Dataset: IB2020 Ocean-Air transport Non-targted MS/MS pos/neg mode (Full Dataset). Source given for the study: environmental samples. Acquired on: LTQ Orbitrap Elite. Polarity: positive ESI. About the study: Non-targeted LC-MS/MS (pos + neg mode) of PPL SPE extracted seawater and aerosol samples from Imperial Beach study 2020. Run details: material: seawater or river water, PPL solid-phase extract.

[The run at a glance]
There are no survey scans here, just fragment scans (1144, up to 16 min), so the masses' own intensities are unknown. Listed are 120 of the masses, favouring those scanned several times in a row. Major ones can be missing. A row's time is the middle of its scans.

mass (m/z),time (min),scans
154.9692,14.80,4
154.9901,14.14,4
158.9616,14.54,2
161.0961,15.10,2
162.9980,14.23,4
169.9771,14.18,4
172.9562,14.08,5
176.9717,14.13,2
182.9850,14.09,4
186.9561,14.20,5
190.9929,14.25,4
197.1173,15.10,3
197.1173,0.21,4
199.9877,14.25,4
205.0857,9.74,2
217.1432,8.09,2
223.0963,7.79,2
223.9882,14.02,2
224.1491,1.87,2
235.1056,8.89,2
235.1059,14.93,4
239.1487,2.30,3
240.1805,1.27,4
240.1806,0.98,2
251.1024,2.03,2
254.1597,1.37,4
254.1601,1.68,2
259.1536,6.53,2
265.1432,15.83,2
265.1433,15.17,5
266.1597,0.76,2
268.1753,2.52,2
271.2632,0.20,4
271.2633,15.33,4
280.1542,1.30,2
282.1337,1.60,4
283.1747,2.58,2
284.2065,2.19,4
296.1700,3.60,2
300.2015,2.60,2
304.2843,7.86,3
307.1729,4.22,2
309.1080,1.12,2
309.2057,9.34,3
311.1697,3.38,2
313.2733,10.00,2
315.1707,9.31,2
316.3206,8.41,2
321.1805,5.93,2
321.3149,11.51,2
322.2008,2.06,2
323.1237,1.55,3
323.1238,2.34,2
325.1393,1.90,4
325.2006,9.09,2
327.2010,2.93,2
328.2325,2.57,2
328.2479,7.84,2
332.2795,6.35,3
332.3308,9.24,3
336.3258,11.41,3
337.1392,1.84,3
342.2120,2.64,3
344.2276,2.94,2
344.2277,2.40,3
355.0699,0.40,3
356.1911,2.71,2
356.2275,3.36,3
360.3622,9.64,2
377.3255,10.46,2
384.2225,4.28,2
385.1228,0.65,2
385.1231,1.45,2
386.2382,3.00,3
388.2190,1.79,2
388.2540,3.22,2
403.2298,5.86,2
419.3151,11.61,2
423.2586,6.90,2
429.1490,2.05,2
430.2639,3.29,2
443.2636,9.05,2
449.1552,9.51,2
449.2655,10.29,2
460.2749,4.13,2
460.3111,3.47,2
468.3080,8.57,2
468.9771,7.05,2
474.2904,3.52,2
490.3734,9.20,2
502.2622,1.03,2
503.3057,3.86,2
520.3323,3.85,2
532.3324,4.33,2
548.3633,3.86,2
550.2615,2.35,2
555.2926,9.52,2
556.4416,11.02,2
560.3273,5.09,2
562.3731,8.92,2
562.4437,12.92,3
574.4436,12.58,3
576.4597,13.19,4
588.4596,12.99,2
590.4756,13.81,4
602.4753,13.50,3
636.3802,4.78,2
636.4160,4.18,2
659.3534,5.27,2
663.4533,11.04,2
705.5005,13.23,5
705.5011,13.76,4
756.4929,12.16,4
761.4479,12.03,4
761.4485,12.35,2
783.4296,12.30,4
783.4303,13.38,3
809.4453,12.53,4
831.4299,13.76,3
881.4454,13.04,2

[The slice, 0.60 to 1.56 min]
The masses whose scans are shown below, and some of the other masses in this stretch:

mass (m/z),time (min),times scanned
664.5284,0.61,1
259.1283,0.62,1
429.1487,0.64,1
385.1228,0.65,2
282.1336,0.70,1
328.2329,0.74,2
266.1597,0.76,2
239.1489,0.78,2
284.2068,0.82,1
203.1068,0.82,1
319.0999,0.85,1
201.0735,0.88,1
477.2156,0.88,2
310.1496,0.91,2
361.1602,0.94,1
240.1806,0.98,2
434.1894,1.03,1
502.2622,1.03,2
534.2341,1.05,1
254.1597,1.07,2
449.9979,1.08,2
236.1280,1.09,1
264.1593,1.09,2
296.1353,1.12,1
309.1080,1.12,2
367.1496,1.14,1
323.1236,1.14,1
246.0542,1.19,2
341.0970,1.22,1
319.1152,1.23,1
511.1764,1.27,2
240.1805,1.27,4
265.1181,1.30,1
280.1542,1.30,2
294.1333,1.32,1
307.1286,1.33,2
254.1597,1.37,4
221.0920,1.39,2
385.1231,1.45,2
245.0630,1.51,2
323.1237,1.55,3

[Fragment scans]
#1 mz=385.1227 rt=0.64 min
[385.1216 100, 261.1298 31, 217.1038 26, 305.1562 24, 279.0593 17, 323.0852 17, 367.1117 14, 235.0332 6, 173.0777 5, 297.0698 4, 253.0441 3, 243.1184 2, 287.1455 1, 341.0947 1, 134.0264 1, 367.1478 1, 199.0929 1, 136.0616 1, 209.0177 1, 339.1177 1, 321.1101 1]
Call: [M+Na]+ of C12H27O10P; a weak lead is hexaethylene glycol monophosphate, O=P(O)(O)OCCOCCOCCOCCOCCOCCO or something close to it. Estimated probability 0.52. Likely class: Organic phosphoric acids and derivatives.
Fragment ions: 173.0777 C6H14NaO4+; 217.1038 C8H18NaO5+; 235.0332 C6H13NaO6P+; 243.1184 C10H20NaO5+; 253.0441 C6H15NaO7P+; 261.1298 C10H22NaO6+; 279.0593 C8H17NaO7P+; 287.1455 C12H24NaO6+; 297.0698 C8H19NaO8P+; 305.1562 C12H26NaO7+; 323.0852 C10H21NaO8P+; 341.0947 C10H23NaO9P+; 367.1117 C12H25NaO9P+; 385.1216 C12H27NaO10P+ precursor
Structure candidates for C12H27O10P [M+Na]+, most likely first: hexaethylene glycol monophosphate, O=P(O)(O)OCCOCCOCCOCCOCCOCCO: 37%; other: 63%

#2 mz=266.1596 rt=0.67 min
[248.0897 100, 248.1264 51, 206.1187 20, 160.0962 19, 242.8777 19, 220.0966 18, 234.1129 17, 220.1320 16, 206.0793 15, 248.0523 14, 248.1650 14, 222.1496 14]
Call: Best ion formula, uncertain: C11H24NO6+. Another ion of the same compound would help confirm this.

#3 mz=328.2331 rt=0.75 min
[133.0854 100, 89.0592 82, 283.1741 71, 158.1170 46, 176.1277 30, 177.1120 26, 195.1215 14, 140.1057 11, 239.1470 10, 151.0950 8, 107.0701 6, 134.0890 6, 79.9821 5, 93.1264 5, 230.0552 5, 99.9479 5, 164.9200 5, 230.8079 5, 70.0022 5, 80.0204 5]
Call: Best ion formula, uncertain: C14H34NO7+. Estimated probability 0.90. Likely class: Organooxygen compounds.
Fragment ions: 89.0592 C4H9O2+; 107.0701 C4H11O3+; 133.0854 C6H13O3+; 151.0950 C6H15O4+; 158.1170 C8H16NO2+; 176.1277 C8H18NO3+; 177.1120 C8H17O4+; 195.1215 C8H19O5+; 239.1470 C10H23O6+; 283.1741 C12H27O7+

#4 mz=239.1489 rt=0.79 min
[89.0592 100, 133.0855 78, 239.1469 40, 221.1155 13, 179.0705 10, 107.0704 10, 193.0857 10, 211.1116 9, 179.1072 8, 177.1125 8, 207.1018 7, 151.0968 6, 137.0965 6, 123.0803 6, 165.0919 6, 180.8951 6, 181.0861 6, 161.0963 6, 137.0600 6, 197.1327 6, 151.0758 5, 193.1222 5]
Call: [M+H]+ of C10H22O6; a weak lead is pentaethylene glycol, OCCOCCOCCOCCOCCO or something close to it. This scan alone may not settle the call. Estimated probability 0.54.
Fragment ions: 89.0592 C4H9O2+; 107.0704 C4H11O3+; 123.0803 C8H11O+; 133.0855 C6H13O3+; 137.0600 C8H9O2+; 239.1469 C10H23O6+ precursor
Structure candidates for C10H22O6 [M+H]+, most likely first: pentaethylene glycol, OCCOCCOCCOCCOCCO: 39%; other: 61%

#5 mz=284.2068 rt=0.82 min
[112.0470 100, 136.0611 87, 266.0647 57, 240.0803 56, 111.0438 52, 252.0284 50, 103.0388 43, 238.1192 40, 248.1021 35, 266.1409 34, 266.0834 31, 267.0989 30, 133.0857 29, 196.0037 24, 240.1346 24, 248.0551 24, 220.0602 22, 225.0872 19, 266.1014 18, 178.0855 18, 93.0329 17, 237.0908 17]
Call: Ion formula C12H30NO6+; adduct and structure open. This scan alone may not settle the call.

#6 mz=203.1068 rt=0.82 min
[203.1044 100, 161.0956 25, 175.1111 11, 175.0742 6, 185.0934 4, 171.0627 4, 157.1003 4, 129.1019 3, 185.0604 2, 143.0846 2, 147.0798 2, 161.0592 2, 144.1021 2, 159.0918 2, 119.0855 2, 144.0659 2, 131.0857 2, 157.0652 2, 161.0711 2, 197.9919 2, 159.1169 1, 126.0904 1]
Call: Formula candidates: C13H15O2+, score 0.94. Assuming C13H15O2+: assigned ions: 175.1111 C12H15O+, 175.0742 C11H11O2+, 161.0956 C11H13O+, 161.0592 C10H9O2+, 159.1169 C12H15+, 157.1003 C12H13+, 147.0798 C10H11O+, 143.0846 C11H11+, 131.0857 C10H11+, 119.0855 C9H11+. Neutral losses: CO to 175.1111, C2H4 to 175.0742, C2H2O to 161.0956, CH2O2 to 157.1003.

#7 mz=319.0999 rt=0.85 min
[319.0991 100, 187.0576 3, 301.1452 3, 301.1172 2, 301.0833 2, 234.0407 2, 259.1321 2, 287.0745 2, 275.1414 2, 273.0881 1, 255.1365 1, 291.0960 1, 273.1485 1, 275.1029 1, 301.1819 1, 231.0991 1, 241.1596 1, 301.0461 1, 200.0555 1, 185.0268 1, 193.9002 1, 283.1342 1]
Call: Ion formula C11H20NaO9+; adduct and structure open. This scan alone may not settle the call.

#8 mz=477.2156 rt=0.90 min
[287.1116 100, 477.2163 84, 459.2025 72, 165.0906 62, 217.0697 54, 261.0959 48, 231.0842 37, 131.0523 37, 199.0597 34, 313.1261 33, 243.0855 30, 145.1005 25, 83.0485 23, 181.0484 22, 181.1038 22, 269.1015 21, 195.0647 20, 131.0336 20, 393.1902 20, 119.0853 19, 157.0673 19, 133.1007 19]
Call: Neutral losses: H2O to 459.2025. Fragments with one fitting formula: 165.0906 C10H13O2+, 145.1005 C11H13+, 133.1007 C10H13+, 131.0336 C5H7O4+, 119.0853 C9H11+, 83.0485 C5H7O+.

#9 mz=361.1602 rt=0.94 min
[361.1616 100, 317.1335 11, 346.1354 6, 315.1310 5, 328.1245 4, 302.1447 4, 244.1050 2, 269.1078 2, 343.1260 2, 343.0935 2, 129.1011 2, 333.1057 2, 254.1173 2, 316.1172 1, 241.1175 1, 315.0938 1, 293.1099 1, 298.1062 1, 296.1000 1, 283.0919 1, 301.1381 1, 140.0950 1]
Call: Fragments with one fitting formula: 129.1011 C6H13N2O+.

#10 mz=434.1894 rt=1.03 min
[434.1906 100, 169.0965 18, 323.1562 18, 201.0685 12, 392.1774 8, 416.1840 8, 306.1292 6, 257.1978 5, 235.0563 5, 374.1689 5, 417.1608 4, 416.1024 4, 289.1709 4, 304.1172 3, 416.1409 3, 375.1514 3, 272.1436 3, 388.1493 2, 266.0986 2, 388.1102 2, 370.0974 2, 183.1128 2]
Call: Formula candidates: C19H29N3NaO7+, score 0.20. Neutral losses: NH3 to 417.1608, C2H2O to 392.1774. Fragments with one fitting formula: 169.0965 C8H13N2O2+.

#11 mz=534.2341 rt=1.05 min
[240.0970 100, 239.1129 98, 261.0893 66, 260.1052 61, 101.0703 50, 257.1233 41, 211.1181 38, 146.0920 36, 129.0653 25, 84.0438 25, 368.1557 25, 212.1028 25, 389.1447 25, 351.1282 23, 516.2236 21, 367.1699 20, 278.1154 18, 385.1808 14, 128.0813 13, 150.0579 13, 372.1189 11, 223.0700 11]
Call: Likely formula C20H35N7O8S ([M+H]+, ion C20H36N7O8S+). Estimated probability 0.99. Likely class: Polypeptides.
Fragment ions: 84.0438 C4H6NO+; 101.0703 C4H9N2O+; 128.0813 C5H10N3O+; 129.0653 C5H9N2O2+; 146.0920 C5H12N3O2+; 150.0579 C5H12NO2S+; 211.1181 C9H15N4O2+; 212.1028 C9H14N3O3+; 223.0700 C10H11N2O4+; 239.1129 C10H15N4O3+; 240.0970 C10H14N3O4+; 257.1233 C10H17N4O4+; 367.1699 C15H23N6O5+; 372.1189 C13H20N6O5S+•; 385.1808 C15H25N6O6+; 389.1447 C18H21N4O6+
Structure candidates for C20H35N7O8S [M+H]+, most likely first: CSCCC(NC(=O)C(CCC(N)=O)NC(=O)C(CCC(N)=O)NC(=O)C(N)CCC(N)=O)C(=O)O (in silico): 19%; other: 81%

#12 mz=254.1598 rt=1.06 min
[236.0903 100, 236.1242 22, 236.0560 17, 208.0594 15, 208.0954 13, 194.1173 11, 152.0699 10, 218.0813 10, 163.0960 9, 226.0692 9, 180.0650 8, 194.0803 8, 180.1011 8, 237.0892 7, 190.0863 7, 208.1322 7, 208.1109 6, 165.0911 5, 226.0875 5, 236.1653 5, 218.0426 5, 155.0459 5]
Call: Fragments with one fitting formula: 163.0960 C7H15O4+.

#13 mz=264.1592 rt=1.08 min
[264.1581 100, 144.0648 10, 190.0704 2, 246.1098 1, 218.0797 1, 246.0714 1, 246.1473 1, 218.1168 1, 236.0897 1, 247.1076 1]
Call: Best ion formula, uncertain: C15H22NO3+. Another ion of the same compound would help confirm this. Estimated probability 0.89.
Fragment ions: 144.0648 C6H10NO3+; 218.1168 C13H16NO2+; 246.1473 C15H20NO2+; 264.1581 C15H22NO3+ precursor

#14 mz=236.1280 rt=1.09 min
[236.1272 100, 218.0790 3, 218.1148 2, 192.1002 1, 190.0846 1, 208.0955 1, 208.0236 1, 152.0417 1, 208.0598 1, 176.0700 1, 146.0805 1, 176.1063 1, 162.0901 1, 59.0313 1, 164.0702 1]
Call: Best ion formula, uncertain: C13H18NO3+.

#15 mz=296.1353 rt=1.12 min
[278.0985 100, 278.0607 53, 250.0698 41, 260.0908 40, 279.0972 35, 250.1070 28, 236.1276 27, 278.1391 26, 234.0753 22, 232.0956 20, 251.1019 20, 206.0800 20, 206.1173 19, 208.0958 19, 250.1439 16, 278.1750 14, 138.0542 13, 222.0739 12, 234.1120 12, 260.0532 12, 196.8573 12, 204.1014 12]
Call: Fragments with one fitting formula: 138.0542 C7H8NO2+.

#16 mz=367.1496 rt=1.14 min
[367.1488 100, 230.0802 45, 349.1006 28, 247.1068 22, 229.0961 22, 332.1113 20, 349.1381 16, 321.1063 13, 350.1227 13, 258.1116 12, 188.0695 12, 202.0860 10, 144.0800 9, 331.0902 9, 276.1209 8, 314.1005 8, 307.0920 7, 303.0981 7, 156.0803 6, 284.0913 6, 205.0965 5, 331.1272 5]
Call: Tentatively Tryptophan 2-C-mannoside, NC(Cc1c(C2OC(CO)C(O)C(O)C2O)[nH]c2ccccc12)C(=O)O (C17H22N2O7, [M+H]+). Estimated probability 0.60.
Fragment ions: 144.0800 C10H10N+; 156.0803 C11H10N+; 188.0695 C11H10NO2+; 202.0860 C12H12NO2+; 205.0965 C11H13N2O2+; 229.0961 C13H13N2O2+; 230.0802 C13H12NO3+; 247.1068 C13H15N2O3+; 258.1116 C15H16NO3+; 276.1209 C15H18NO4+; 284.0913 C16H14NO4+; 314.1005 C17H16NO5+; 321.1063 C15H17N2O6+; 331.1272 C17H19N2O5+; 332.1113 C17H18NO6+; 349.1381 C17H21N2O6+; 350.1227 C17H20NO7+; 367.1488 C17H23N2O7+ precursor
Structure candidates for C17H22N2O7 [M+H]+, most likely first: Tryptophan 2-C-mannoside, NC(Cc1c(C2OC(CO)C(O)C(O)C2O)[nH]c2ccccc12)C(=O)O: 60%; O=C(O)C1Cc2c([nH]c3ccccc23)C(C(O)C(O)C(O)C(O)CO)N1: 10%; 1-beta-D-Glucopyranosyl-L-tryptophan, NC(Cc1cn(C2OC(CO)C(O)C(O)C2O)c2ccccc12)C(=O)O: 6%; other: 24%

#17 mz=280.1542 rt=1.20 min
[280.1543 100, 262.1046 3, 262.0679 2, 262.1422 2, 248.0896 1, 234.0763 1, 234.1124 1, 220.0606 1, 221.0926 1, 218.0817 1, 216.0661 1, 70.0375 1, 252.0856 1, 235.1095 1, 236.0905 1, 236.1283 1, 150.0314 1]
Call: Best ion formula, uncertain: C15H22NO4+. Another ion of the same compound would help confirm this.

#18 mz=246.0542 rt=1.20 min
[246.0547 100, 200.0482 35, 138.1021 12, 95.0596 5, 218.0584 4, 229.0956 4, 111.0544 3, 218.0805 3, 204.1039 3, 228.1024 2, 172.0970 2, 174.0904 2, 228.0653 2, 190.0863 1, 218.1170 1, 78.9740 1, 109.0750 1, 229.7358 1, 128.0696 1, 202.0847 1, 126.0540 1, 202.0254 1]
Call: Formula candidates: C8H12N3O4S+, score 0.86. Top candidate: [M+H]+ of C8H11N3O4S. Assuming C8H12N3O4S+: assigned ions: 218.0584 C7H12N3O3S+, 200.0482 C7H10N3O2S+, 138.1021 C7H12N3+, 111.0544 C5H7N2O+, 95.0596 C5H7N2+. Neutral losses: CO to 218.0584, CH2O2 to 200.0482.

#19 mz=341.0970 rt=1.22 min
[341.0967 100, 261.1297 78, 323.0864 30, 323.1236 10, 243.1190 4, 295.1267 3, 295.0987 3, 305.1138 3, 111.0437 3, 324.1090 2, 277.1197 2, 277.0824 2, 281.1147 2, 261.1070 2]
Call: Best ion formula, uncertain: C10H23NaO9P+. Estimated probability 0.68.
Fragment ions: 243.1190 C10H20NaO5+; 261.1297 C10H22NaO6+; 341.0967 C10H23NaO9P+ precursor
Structure candidates for C10H23O9P [M+Na]+, most likely first: O=P(O)(O)OCCOCCOCCOCCOCCO (in silico): 10%; other: 90%

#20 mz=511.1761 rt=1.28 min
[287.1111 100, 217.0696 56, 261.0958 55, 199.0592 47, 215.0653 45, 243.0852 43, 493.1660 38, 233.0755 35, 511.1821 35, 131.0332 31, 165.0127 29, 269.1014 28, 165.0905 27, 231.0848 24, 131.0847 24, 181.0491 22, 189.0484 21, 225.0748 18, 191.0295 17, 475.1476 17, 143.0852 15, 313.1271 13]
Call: Fragments with one fitting formula: 165.0905 C10H13O2+, 143.0852 C11H11+, 131.0847 C10H11+, 131.0332 C5H7O4+.

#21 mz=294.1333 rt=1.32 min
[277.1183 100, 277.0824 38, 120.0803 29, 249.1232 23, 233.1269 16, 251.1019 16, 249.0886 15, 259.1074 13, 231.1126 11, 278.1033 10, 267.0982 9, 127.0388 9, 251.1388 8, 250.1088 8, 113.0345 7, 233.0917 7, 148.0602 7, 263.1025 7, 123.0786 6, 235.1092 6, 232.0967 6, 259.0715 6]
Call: Fragments with one fitting formula: 148.0602 C5H10NO4+, 127.0388 C6H7O3+, 120.0803 C8H10N+. Commonly read as 120.0803 (phenylalanine immonium), though other structures fit.

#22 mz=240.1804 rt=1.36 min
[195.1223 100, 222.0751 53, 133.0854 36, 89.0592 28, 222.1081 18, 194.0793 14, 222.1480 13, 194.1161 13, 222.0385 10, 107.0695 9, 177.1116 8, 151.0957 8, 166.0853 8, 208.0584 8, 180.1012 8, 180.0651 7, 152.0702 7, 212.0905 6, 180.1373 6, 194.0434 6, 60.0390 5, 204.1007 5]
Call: Tentatively 3,6,9,12-Tetraoxatetradecan-1-ol, CCOCCOCCOCCOCCO (C10H22O5, [M+NH4]+).

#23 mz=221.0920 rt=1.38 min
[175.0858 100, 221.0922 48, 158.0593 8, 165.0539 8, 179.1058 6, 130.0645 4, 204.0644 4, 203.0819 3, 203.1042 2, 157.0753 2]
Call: Tentatively Oxindolylalanine, NC(CC1C(=O)Nc2ccccc21)C(=O)O (C11H12N2O3, [M+H]+). Estimated probability 0.62.
Fragment ions: 130.0645 C9H8N+; 158.0593 C10H8NO+; 165.0539 C9H9O3+; 175.0858 C10H11N2O+; 204.0644 C11H10NO3+; 221.0922 C11H13N2O3+ precursor
Structure candidates for C11H12N2O3 [M+H]+, most likely first: Oxindolylalanine, NC(CC1C(=O)Nc2ccccc21)C(=O)O: 62%; O=C(O)C1CC2c3ccccc3NOC2N1: 4%; 2-(3-amino-2-oxo-3,4-dihydro-1H-quinolin-4-yl)acetic acid, NC1C(=O)Nc2ccccc2C1CC(=O)O: 4%; O=C(O)C1CC2(O)c3ccccc3NC2N1: 3%; other: 27%

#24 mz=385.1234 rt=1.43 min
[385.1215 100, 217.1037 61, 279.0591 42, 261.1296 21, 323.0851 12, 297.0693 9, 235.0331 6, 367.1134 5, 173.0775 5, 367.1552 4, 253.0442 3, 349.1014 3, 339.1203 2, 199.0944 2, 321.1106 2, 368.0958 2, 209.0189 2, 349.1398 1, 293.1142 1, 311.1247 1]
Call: [M+Na]+ of C12H27O10P; a weak lead is hexaethylene glycol monophosphate, O=P(O)(O)OCCOCCOCCOCCOCCOCCO or something close to it. Estimated probability 0.51. Likely class: Organic phosphoric acids and derivatives.
Fragment ions: 173.0775 C6H14NaO4+; 217.1037 C8H18NaO5+; 235.0331 C6H13NaO6P+; 253.0442 C6H15NaO7P+; 261.1296 C10H22NaO6+; 279.0591 C8H17NaO7P+; 297.0693 C8H19NaO8P+; 323.0851 C10H21NaO8P+; 385.1215 C12H27NaO10P+ precursor
Structure candidates for C12H27O10P [M+Na]+, most likely first: hexaethylene glycol monophosphate, O=P(O)(O)OCCOCCOCCOCCOCCOCCO: 34%; bis[2-[2-(2-hydroxyethoxy)ethoxy]ethyl] hydrogen phosphate, O=P(O)(OCCOCCOCCO)OCCOCCOCCO: 19%; tris[2-(2-hydroxyethoxy)ethyl] phosphate, O=P(OCCOCCO)(OCCOCCO)OCCOCCO: 7%; other: 40%

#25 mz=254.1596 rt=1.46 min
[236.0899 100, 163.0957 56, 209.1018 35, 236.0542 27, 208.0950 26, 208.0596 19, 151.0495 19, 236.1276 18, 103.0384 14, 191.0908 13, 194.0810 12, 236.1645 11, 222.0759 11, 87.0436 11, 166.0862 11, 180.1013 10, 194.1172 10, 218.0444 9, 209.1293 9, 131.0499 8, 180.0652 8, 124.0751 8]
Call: Ion formula C10H24NO6+; adduct and structure open. This scan alone may not settle the call.

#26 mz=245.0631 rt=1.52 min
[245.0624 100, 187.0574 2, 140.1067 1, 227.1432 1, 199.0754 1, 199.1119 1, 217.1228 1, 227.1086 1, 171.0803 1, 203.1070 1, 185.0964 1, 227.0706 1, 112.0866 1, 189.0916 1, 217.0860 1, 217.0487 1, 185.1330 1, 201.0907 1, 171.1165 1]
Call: Best ion formula, uncertain: C8H14NaO7+.

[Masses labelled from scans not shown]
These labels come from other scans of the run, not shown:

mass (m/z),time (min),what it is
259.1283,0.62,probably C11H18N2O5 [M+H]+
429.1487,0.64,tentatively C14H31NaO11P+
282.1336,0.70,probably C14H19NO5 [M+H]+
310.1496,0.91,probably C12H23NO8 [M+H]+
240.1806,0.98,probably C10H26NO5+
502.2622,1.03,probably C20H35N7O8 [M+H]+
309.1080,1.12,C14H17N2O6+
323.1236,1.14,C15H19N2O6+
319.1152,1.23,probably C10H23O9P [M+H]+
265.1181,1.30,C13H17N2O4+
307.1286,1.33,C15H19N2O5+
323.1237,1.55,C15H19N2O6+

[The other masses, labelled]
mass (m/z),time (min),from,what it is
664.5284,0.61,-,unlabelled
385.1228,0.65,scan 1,"tentatively hexaethylene glycol monophosphate or an isomer, C12H27O10P [M+Na]+, usually a lab contaminant"
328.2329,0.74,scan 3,tentatively C14H34NO7+
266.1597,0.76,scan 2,tentatively C11H24NO6+
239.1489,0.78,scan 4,"tentatively pentaethylene glycol or an isomer, C10H22O6 [M+H]+, usually a lab contaminant"
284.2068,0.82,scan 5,probably C12H30NO6+
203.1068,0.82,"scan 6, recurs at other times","unlabelled (perhaps background, or a peak's tail)"
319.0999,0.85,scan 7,probably C11H20NaO9+
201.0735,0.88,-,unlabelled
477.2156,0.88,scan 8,unlabelled
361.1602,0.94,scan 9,unlabelled
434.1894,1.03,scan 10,unlabelled
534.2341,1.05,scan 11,probably C20H35N7O8S [M+H]+
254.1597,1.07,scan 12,unlabelled
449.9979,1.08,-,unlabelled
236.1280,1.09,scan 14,tentatively C13H18NO3+
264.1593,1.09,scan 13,tentatively C15H22NO3+
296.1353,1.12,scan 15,unlabelled
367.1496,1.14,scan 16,"tentatively Tryptophan 2-C-mannoside, C17H22N2O7 [M+H]+"
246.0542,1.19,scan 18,unlabelled
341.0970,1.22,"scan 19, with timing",probably [M+Na]+ of the molecule that gives 319.1152 (C10H23O9P)
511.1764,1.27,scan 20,unlabelled
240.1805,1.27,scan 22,"tentatively 3,6,9,12-Tetraoxatetradecan-1-ol, C10H22O5 [M+NH4]+, usually a lab contaminant"
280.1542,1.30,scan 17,tentatively C15H22NO4+
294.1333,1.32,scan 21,unlabelled
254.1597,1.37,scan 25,"probably C10H24NO6+, in a PEG-type series, so probably a contaminant"
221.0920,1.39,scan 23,"tentatively Oxindolylalanine, C11H12N2O3 [M+H]+"
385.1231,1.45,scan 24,"tentatively hexaethylene glycol monophosphate or an isomer, C12H27O10P [M+Na]+, usually a lab contaminant"
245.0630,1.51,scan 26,tentatively C8H14NaO7+

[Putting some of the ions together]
- At 1.23 min, 2 masses probably come from one molecule, C10H23O9P: 319.1152 [M+H]+ and 341.0970 [M+Na]+.